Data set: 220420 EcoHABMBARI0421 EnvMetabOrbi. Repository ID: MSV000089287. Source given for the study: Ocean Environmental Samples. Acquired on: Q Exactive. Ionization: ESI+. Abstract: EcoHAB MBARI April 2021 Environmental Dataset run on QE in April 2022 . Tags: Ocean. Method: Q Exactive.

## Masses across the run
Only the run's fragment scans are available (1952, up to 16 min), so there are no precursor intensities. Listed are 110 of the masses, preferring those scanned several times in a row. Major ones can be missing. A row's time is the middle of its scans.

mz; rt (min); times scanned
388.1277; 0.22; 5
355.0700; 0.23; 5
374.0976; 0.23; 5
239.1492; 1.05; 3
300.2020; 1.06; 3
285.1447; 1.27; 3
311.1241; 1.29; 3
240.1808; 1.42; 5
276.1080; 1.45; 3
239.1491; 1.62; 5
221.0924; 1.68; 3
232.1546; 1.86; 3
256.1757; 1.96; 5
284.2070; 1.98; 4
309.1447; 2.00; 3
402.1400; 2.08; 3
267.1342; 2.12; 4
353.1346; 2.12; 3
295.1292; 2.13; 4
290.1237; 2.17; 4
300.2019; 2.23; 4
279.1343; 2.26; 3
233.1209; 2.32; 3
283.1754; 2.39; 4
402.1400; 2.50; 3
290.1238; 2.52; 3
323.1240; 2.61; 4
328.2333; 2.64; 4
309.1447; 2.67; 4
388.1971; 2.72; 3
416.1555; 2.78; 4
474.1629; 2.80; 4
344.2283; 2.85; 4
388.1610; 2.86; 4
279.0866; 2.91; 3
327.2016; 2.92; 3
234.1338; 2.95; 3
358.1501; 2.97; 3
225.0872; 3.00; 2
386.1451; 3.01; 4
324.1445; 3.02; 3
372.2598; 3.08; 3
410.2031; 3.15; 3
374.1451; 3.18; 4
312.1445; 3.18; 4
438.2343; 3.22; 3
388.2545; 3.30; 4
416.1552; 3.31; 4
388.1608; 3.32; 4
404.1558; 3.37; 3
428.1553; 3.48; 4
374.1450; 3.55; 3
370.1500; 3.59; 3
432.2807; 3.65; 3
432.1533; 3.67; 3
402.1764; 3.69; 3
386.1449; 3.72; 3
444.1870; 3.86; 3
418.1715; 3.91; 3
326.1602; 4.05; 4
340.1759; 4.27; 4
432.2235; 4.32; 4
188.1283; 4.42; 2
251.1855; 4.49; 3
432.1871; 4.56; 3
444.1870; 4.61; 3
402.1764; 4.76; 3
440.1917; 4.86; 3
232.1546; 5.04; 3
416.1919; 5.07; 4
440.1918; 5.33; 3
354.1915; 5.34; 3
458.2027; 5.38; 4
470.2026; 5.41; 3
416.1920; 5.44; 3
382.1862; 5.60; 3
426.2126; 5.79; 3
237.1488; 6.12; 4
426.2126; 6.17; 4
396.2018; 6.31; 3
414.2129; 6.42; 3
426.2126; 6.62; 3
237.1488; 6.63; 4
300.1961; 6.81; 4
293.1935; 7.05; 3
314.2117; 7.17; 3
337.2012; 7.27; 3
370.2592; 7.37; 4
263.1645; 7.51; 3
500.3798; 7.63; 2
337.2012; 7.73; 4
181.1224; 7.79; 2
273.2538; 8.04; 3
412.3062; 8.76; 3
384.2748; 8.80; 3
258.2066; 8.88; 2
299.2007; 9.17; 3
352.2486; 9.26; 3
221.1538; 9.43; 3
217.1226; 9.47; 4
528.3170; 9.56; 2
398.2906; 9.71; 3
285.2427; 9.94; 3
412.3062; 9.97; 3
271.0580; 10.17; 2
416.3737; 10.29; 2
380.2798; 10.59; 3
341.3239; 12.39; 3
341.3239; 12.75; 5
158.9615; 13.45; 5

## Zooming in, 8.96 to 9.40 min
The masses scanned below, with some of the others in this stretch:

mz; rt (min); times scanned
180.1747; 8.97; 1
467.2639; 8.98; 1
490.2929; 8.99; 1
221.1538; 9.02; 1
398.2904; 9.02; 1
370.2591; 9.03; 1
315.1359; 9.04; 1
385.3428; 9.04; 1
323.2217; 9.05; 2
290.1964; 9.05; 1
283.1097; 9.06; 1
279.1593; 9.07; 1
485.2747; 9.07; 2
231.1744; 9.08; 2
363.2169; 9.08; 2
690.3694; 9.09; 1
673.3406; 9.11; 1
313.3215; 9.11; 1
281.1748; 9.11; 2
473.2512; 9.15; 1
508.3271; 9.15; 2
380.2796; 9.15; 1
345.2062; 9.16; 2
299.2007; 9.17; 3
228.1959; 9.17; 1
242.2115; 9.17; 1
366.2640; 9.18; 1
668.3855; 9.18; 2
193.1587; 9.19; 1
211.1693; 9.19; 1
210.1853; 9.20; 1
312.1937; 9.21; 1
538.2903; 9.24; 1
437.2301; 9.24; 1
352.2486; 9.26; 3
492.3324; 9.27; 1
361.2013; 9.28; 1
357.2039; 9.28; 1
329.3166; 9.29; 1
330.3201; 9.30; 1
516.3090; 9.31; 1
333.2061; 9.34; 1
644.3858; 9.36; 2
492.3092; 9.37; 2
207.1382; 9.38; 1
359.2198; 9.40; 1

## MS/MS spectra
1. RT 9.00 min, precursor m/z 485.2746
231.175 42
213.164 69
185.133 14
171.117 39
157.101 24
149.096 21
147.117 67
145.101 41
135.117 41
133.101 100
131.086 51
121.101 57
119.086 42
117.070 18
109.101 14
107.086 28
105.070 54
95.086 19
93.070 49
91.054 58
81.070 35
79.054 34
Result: A weak lead: MGMG 16:4, C25H40O9, [M+H]+. Estimated probability 0.60.
Peak assignments:
m/z 79.054 C6H7+
m/z 81.070 C6H9+
m/z 91.054 C7H7+
m/z 93.070 C7H9+
m/z 95.086 C7H11+
m/z 105.070 C8H9+
m/z 107.086 C8H11+
m/z 109.101 C8H13+
m/z 117.070 C9H9+
m/z 119.086 C9H11+
m/z 121.101 C9H13+
m/z 131.086 C10H11+
m/z 133.101 C10H13+
m/z 135.117 C10H15+
m/z 145.101 C11H13+
m/z 147.117 C11H15+
m/z 149.096 C10H13O+
m/z 157.101 C12H13+
m/z 171.117 C13H15+
m/z 185.133 C14H17+
m/z 213.164 C16H21+
m/z 231.175 C16H23O+

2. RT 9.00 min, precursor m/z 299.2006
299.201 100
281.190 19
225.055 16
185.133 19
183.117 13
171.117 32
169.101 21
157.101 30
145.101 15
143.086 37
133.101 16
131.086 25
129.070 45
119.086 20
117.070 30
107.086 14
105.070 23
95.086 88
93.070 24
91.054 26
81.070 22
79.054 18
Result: Composition C20H27O2+; not identified further. Estimated probability 1.00.
Peak assignments:
m/z 79.054 C6H7+
m/z 81.070 C6H9+
m/z 91.054 C7H7+
m/z 93.070 C7H9+
m/z 95.086 C7H11+
m/z 105.070 C8H9+
m/z 107.086 C8H11+
m/z 117.070 C9H9+
m/z 119.086 C9H11+
m/z 129.070 C10H9+
m/z 131.086 C10H11+
m/z 133.101 C10H13+
m/z 143.086 C11H11+
m/z 145.101 C11H13+
m/z 157.101 C12H13+
m/z 169.101 C13H13+
m/z 171.117 C13H15+
m/z 183.117 C14H15+
m/z 185.133 C14H17+
m/z 281.190 C20H25O+ (loss of H2O)
m/z 299.201 C20H27O2+ (precursor)

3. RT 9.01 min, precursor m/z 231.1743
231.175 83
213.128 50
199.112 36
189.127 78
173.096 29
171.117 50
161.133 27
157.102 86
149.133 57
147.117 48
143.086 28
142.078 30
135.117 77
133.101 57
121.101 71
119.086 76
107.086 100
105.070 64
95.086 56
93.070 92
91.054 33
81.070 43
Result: Composition C16H23O+; not identified further. Estimated probability 0.99.
Peak assignments:
m/z 81.070 C6H9+
m/z 91.054 C7H7+
m/z 93.070 C7H9+
m/z 95.086 C7H11+
m/z 105.070 C8H9+
m/z 107.086 C8H11+
m/z 119.086 C9H11+
m/z 121.101 C9H13+
m/z 133.101 C10H13+ (loss of C6H10O)
m/z 135.117 C10H15+ (loss of C6H8O)
m/z 142.078 C11H10+•
m/z 143.086 C11H11+ (loss of C5H12O)
m/z 147.117 C11H15+ (loss of C5H8O)
m/z 149.133 C11H17+ (loss of C5H6O)
m/z 157.102 C12H13+ (loss of C4H10O)
m/z 161.133 C12H17+ (loss of C4H6O)
m/z 171.117 C13H15+ (loss of C3H8O)
m/z 173.096 C12H13O+ (loss of C4H10)
m/z 189.127 C13H17O+ (loss of C3H6)
m/z 231.175 C16H23O+ (precursor)

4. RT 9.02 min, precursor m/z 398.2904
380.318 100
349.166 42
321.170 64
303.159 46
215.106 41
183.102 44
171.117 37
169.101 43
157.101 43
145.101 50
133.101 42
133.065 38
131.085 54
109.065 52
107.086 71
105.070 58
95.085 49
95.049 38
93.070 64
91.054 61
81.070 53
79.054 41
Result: Best ion formula, uncertain: C22H40NO5+. Estimated probability 0.85.
Structure candidates for C22H36O5 [M+NH4]+, most likely first:
Limaprost, CCCCC(C)CC(O)C=CC1C(O)CC(=O)C1CCCCC=CC(=O)O, p=0.10
other, p=0.90
Peak assignments:
m/z 79.054 C6H7+
m/z 81.070 C6H9+
m/z 91.054 C7H7+
m/z 93.070 C7H9+
m/z 95.049 C6H7O+
m/z 95.085 C7H11+
m/z 105.070 C8H9+
m/z 107.086 C8H11+
m/z 109.065 C7H9O+
m/z 131.085 C10H11+
m/z 133.065 C9H9O+
m/z 133.101 C10H13+
m/z 145.101 C11H13+
m/z 157.101 C12H13+
m/z 169.101 C13H13+
m/z 171.117 C13H15+
m/z 183.102 C10H15O3+
m/z 215.106 C14H15O2+

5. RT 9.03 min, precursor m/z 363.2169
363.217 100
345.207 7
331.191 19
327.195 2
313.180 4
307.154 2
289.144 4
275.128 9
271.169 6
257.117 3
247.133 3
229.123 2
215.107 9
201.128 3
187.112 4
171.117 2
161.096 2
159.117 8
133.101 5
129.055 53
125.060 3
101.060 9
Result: Composition C21H31O5+; not identified further. Estimated probability 1.00.
Peak assignments:
m/z 101.060 C5H9O2+
m/z 125.060 C7H9O2+
m/z 129.055 C6H9O3+
m/z 133.101 C10H13+
m/z 159.117 C12H15+
m/z 161.096 C11H13O+
m/z 171.117 C13H15+
m/z 187.112 C13H15O+
m/z 201.128 C14H17O+
m/z 215.107 C14H15O2+
m/z 229.123 C15H17O2+
m/z 247.133 C15H19O3+
m/z 271.169 C18H23O2+ (loss of C3H8O3)
m/z 275.128 C16H19O4+ (loss of C5H12O)
m/z 289.144 C17H21O4+ (loss of C4H10O)
m/z 307.154 C17H23O5+ (loss of C4H8)
m/z 313.180 C20H25O3+
m/z 331.191 C20H27O4+ (loss of CH4O)
m/z 345.207 C21H29O4+ (loss of H2O)
m/z 363.217 C21H31O5+ (precursor)

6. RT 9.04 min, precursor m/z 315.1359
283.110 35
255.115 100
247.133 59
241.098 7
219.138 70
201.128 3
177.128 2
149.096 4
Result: Precursor loses CH4O to 283.110, C2H4O2 to 255.115. Ranked ion formulas (unconfirmed): C15H24O5P+ 0.63. If right, neutral C15H23O5P, [M+H]+. Assuming C15H24O5P+: peaks explained: 283.110 C14H20O4P+, 255.115 C13H20O3P+, 219.138 C14H19O2+. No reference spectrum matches.

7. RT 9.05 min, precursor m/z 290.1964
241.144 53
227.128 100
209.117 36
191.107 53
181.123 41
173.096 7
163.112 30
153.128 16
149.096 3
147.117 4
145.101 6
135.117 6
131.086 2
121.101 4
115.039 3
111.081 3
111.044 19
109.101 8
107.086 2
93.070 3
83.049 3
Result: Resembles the [M+NH4]+ spectrum of 4-Oxododecanedioic acid (O=C(O)CCCCCCCC(=O)CCC(=O)O, m/z 262.1649); the precursor differs by +C2H4. So [M+NH4]+ of C14H24O5. The formula is firmer than the structure.
Peak assignments:
m/z 83.049 C5H7O+
m/z 93.070 C7H9+
m/z 107.086 C8H11+
m/z 109.101 C8H13+
m/z 111.044 C6H7O2+
m/z 111.081 C7H11O+
m/z 121.101 C9H13+
m/z 135.117 C10H15+
m/z 145.101 C11H13+
m/z 147.117 C11H15+
m/z 149.096 C10H13O+
m/z 153.128 C10H17O+
m/z 163.112 C11H15O+
m/z 173.096 C12H13O+
m/z 181.123 C11H17O2+
m/z 191.107 C12H15O2+
m/z 209.117 C12H17O3+
m/z 227.128 C12H19O4+

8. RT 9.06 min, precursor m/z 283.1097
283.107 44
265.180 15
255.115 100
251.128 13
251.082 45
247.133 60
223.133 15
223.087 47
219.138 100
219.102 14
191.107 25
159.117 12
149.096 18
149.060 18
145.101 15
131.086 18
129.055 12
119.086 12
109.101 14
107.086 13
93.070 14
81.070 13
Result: Best ion formula, uncertain: C15H20ClO3+. Estimated probability 0.84.
Peak assignments:
m/z 81.070 C6H9+
m/z 93.070 C7H9+
m/z 107.086 C8H11+
m/z 109.101 C8H13+
m/z 119.086 C9H11+
m/z 129.055 C6H9O3+
m/z 131.086 C10H11+
m/z 145.101 C11H13+
m/z 149.060 C9H9O2+
m/z 149.096 C10H13O+
m/z 159.117 C12H15+
m/z 191.107 C12H15O2+ (loss of C3H5ClO)
m/z 219.102 C13H15O3+ (loss of C2H5Cl)
m/z 219.138 C14H19O2+ (loss of CHClO)
m/z 223.133 C13H19O3+ (loss of C2HCl)
m/z 247.133 C15H19O3+ (loss of HCl)
m/z 255.115 C14H20ClO2+ (loss of CO)
m/z 283.107 C15H20ClO3+ (precursor)

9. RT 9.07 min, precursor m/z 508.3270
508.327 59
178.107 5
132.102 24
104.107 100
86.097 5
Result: [M+H]+ of C28H45NO7; probably CCC=CCC=CCC=CCC=CCC=CCC(=O)OCC(O)COC(OCC[N+](C)(C)C)C(=O)[O-] or a near isomer. Estimated probability 0.71.
Peak assignments:
m/z 86.097 C5H12N+
m/z 104.107 C5H14NO+
m/z 132.102 C6H14NO2+
m/z 178.107 C7H16NO4+
m/z 508.327 C28H46NO7+ (precursor)

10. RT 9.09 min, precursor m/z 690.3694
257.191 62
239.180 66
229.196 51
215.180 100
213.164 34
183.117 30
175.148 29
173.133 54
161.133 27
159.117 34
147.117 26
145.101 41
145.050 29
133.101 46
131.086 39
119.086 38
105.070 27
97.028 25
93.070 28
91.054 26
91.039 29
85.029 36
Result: Best ion formula, uncertain: C33H56NO14+.
Peak assignments:
m/z 85.029 C4H5O2+
m/z 91.039 C3H7O3+
m/z 91.054 C7H7+
m/z 93.070 C7H9+
m/z 97.028 C5H5O2+
m/z 105.070 C8H9+
m/z 119.086 C9H11+
m/z 131.086 C10H11+
m/z 133.101 C10H13+
m/z 145.050 C6H9O4+
m/z 145.101 C11H13+
m/z 147.117 C11H15+
m/z 159.117 C12H15+
m/z 161.133 C12H17+
m/z 173.133 C13H17+
m/z 175.148 C13H19+
m/z 183.117 C14H15+
m/z 213.164 C16H21+
m/z 215.180 C16H23+
m/z 229.196 C17H25+
m/z 239.180 C18H23+
m/z 257.191 C18H25O+

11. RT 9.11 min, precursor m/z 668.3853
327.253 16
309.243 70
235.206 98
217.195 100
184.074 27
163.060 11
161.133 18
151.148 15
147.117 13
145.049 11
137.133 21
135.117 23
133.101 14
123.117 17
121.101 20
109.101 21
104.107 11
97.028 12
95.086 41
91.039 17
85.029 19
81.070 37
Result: Best ion formula, uncertain: C31H58NO14+.
Peak assignments:
m/z 81.070 C6H9+
m/z 85.029 C4H5O2+
m/z 91.039 C3H7O3+
m/z 95.086 C7H11+
m/z 97.028 C5H5O2+
m/z 109.101 C8H13+
m/z 121.101 C9H13+
m/z 123.117 C9H15+
m/z 133.101 C10H13+
m/z 135.117 C10H15+
m/z 137.133 C10H17+
m/z 145.049 C6H9O4+
m/z 147.117 C11H15+
m/z 151.148 C11H19+
m/z 161.133 C12H17+
m/z 163.060 C6H11O5+
m/z 217.195 C16H25+
m/z 235.206 C16H27O+
m/z 309.243 C19H33O3+
m/z 327.253 C19H35O4+

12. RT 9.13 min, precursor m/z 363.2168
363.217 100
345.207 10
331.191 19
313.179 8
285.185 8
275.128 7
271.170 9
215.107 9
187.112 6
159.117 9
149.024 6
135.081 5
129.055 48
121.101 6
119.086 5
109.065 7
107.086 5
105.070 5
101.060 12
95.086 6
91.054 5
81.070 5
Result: Ion C21H31O5+, likely [M+H]+ of C21H30O5; structure open. Estimated probability 0.84.
Peak assignments:
m/z 81.070 C6H9+
m/z 91.054 C7H7+
m/z 95.086 C7H11+
m/z 101.060 C5H9O2+
m/z 105.070 C8H9+
m/z 107.086 C8H11+
m/z 109.065 C7H9O+
m/z 119.086 C9H11+
m/z 121.101 C9H13+
m/z 129.055 C6H9O3+
m/z 135.081 C9H11O+
m/z 149.024 C8H5O3+
m/z 159.117 C12H15+
m/z 187.112 C13H15O+
m/z 215.107 C14H15O2+
m/z 271.170 C18H23O2+ (loss of C3H8O3)
m/z 275.128 C16H19O4+ (loss of C5H12O)
m/z 285.185 C19H25O2+ (loss of C2H6O3)
m/z 331.191 C20H27O4+ (loss of CH4O)
m/z 345.207 C21H29O4+ (loss of H2O)
m/z 363.217 C21H31O5+ (precursor)

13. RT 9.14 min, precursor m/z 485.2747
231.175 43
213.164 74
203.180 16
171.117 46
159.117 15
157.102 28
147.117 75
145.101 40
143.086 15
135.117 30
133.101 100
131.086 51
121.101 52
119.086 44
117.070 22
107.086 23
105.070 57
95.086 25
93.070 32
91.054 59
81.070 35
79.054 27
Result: A weak lead: MGMG 16:4, C25H40O9, [M+H]+. Estimated probability 0.60.
Peak assignments:
m/z 79.054 C6H7+
m/z 81.070 C6H9+
m/z 91.054 C7H7+
m/z 93.070 C7H9+
m/z 95.086 C7H11+
m/z 105.070 C8H9+
m/z 107.086 C8H11+
m/z 117.070 C9H9+
m/z 119.086 C9H11+
m/z 121.101 C9H13+
m/z 131.086 C10H11+
m/z 133.101 C10H13+
m/z 135.117 C10H15+
m/z 143.086 C11H11+
m/z 145.101 C11H13+
m/z 147.117 C11H15+
m/z 157.102 C12H13+
m/z 159.117 C12H15+
m/z 171.117 C13H15+
m/z 203.180 C15H23+
m/z 213.164 C16H21+
m/z 231.175 C16H23O+

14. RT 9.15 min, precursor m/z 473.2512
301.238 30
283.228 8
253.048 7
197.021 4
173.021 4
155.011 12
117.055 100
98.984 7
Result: A weak lead: LPG 14:0;O, C20H41O10P, [M+H]+. Estimated probability 0.66.
Peak assignments:
m/z 98.984 H4O4P+
m/z 117.055 C5H9O3+
m/z 155.011 C3H8O5P+
m/z 173.021 C3H10O6P+
m/z 253.048 C8H14O7P+
m/z 283.228 C17H31O3+
m/z 301.238 C17H33O4+

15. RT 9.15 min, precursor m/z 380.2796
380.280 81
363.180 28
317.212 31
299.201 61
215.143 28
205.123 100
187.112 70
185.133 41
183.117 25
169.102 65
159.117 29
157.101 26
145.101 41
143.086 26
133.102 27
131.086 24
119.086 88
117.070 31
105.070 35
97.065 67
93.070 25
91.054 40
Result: Composition C22H38NO4+; not identified further. Estimated probability 1.00.
Peak assignments:
m/z 91.054 C7H7+
m/z 93.070 C7H9+
m/z 97.065 C6H9O+
m/z 105.070 C8H9+
m/z 117.070 C9H9+
m/z 119.086 C9H11+
m/z 131.086 C10H11+
m/z 133.102 C10H13+
m/z 143.086 C11H11+
m/z 145.101 C11H13+
m/z 157.101 C12H13+
m/z 159.117 C12H15+
m/z 169.102 C13H13+
m/z 183.117 C14H15+
m/z 185.133 C14H17+
m/z 187.112 C13H15O+
m/z 205.123 C13H17O2+
m/z 299.201 C20H27O2+
m/z 317.212 C20H29O3+
m/z 380.280 C22H38NO4+ (precursor)

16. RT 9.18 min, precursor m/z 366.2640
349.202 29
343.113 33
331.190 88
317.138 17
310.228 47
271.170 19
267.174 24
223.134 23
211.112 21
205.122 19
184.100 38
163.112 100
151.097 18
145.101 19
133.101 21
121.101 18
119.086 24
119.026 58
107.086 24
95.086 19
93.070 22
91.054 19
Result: Best ion formula, uncertain: C21H36NO4+. Estimated probability 0.56.
Peak assignments:
m/z 91.054 C7H7+
m/z 93.070 C7H9+
m/z 95.086 C7H11+
m/z 107.086 C8H11+
m/z 119.086 C9H11+
m/z 121.101 C9H13+
m/z 133.101 C10H13+
m/z 145.101 C11H13+
m/z 151.097 C6H15O4+
m/z 163.112 C11H15O+
m/z 205.122 C13H17O2+
m/z 223.134 C13H19O3+
m/z 271.170 C18H23O2+

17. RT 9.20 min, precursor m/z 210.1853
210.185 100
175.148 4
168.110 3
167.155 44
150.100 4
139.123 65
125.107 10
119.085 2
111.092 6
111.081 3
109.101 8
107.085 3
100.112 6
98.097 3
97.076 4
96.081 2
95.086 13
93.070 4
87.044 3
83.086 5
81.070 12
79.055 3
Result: Best ion formula, uncertain: C13H24NO+.

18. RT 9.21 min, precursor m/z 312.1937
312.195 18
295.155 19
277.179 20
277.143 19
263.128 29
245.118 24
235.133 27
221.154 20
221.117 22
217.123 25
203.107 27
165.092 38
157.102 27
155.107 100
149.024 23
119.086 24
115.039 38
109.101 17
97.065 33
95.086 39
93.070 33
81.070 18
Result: Low-mass fragments fit 157.102 C12H13+, 155.107 C9H15O2+, 119.086 C9H11+, 109.101 C8H13+, 97.065 C6H9O+, 95.086 C7H11+, 93.070 C7H9+, 81.070 C6H9+. No confident formula. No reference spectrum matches.

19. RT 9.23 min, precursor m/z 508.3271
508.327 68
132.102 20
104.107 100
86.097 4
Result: [M+H]+ of C28H45NO7; probably CCC=CCC=CCC=CCC=CCC=CCC(=O)OCC(O)COC(OCC[N+](C)(C)C)C(=O)[O-] or a near isomer. Estimated probability 0.71.
Peak assignments:
m/z 104.107 C5H14NO+
m/z 132.102 C6H14NO2+
m/z 508.327 C28H46NO7+ (precursor)

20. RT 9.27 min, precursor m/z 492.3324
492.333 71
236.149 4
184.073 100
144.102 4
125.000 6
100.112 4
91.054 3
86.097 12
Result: Precursor ion composition C28H46NO6+; no structure assigned.
Peak assignments:
m/z 86.097 C5H12N+
m/z 236.149 C10H22NO5+
m/z 492.333 C28H46NO6+ (precursor)

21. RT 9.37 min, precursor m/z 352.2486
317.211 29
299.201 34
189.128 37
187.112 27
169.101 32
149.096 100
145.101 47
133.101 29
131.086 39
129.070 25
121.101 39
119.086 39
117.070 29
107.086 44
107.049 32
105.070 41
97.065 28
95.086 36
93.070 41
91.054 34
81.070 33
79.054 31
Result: A weak lead: FA 20:5;O2, C20H30O4, [M+NH4]+. Estimated probability 0.53.
Peak assignments:
m/z 79.054 C6H7+
m/z 81.070 C6H9+
m/z 91.054 C7H7+
m/z 93.070 C7H9+
m/z 95.086 C7H11+
m/z 97.065 C6H9O+
m/z 105.070 C8H9+
m/z 107.049 C7H7O+
m/z 107.086 C8H11+
m/z 117.070 C9H9+
m/z 119.086 C9H11+
m/z 121.101 C9H13+
m/z 129.070 C10H9+
m/z 131.086 C10H11+
m/z 133.101 C10H13+
m/z 145.101 C11H13+
m/z 149.096 C10H13O+
m/z 169.101 C13H13+
m/z 187.112 C13H15O+
m/z 189.128 C13H17O+
m/z 299.201 C20H27O2+ (loss of 2 H2O + NH3)
m/z 317.211 C20H29O3+ (loss of H2O + NH3)

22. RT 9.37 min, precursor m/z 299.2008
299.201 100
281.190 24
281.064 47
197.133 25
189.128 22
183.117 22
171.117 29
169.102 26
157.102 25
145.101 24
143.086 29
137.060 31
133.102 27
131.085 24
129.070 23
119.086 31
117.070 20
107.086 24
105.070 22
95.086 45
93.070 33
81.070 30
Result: Composition C20H27O2+; not identified further. Estimated probability 1.00.
Peak assignments:
m/z 81.070 C6H9+
m/z 93.070 C7H9+
m/z 95.086 C7H11+
m/z 105.070 C8H9+
m/z 107.086 C8H11+
m/z 117.070 C9H9+
m/z 119.086 C9H11+
m/z 129.070 C10H9+
m/z 131.085 C10H11+
m/z 133.102 C10H13+
m/z 137.060 C8H9O2+
m/z 143.086 C11H11+
m/z 145.101 C11H13+
m/z 157.102 C12H13+
m/z 169.102 C13H13+
m/z 171.117 C13H15+
m/z 183.117 C14H15+
m/z 189.128 C13H17O+
m/z 197.133 C15H17+
m/z 281.190 C20H25O+ (loss of H2O)
m/z 299.201 C20H27O2+ (precursor)

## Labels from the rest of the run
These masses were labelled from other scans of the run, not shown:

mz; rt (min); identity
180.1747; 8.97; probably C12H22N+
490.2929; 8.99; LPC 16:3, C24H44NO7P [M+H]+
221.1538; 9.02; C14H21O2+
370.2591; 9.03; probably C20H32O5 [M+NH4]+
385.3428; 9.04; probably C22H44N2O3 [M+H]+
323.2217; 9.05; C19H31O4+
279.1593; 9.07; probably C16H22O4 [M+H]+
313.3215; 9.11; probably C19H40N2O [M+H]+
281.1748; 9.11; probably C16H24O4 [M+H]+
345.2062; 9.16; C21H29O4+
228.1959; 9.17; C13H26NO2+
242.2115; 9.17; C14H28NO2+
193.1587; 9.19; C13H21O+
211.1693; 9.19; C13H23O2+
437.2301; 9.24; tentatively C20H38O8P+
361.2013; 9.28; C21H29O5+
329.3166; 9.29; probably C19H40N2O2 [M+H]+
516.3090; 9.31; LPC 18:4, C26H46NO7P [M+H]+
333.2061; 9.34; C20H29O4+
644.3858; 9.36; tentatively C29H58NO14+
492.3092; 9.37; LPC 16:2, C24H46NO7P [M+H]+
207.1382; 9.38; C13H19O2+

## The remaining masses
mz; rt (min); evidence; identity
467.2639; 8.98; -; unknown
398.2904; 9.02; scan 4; tentatively C22H40NO5+
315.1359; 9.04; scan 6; unknown
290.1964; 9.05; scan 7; probably C14H24O5 [M+NH4]+
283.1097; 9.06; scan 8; tentatively C15H20ClO3+
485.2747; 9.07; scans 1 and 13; tentatively MGMG 16:4, C25H40O9 [M+H]+
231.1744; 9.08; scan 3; C16H23O+
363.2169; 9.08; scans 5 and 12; probably C21H30O5 [M+H]+
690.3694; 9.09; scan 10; tentatively C33H56NO14+
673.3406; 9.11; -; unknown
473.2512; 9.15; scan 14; tentatively LPG 14:0;O, C20H41O10P [M+H]+
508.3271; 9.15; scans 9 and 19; likely CCC=CCC=CCC=CCC=CCC=CCC(=O)OCC(O)COC(OCC[N+](C)(C)C)C(=O)[O-] or an isomer, C28H45NO7 [M+H]+
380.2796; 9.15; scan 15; C22H38NO4+
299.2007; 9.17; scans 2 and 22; C20H27O2+
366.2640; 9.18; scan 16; tentatively C21H36NO4+
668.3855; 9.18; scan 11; tentatively C31H58NO14+
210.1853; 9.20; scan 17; tentatively C13H24NO+
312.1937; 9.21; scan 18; unknown
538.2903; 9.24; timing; probably [M+Na]+ of the molecule that gives 516.3090 (LPC 18:4)
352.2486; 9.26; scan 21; tentatively FA 20:5;O2, C20H30O4 [M+NH4]+
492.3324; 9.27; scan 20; C28H46NO6+
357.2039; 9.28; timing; probably [M+Na]+ of the molecule that gives 352.2486 (tentatively FA 20:5;O2)
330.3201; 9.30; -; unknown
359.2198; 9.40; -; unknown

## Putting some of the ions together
- At 9.26 min, 2 masses probably come from one molecule, tentatively FA 20:5;O2 (C20H30O4): 352.2486 [M+NH4]+ and 357.2039 [M+Na]+.
- At 9.31 min, 2 masses probably come from one molecule, LPC 18:4 (C26H46NO7P): 516.3090 [M+H]+ and 538.2903 [M+Na]+.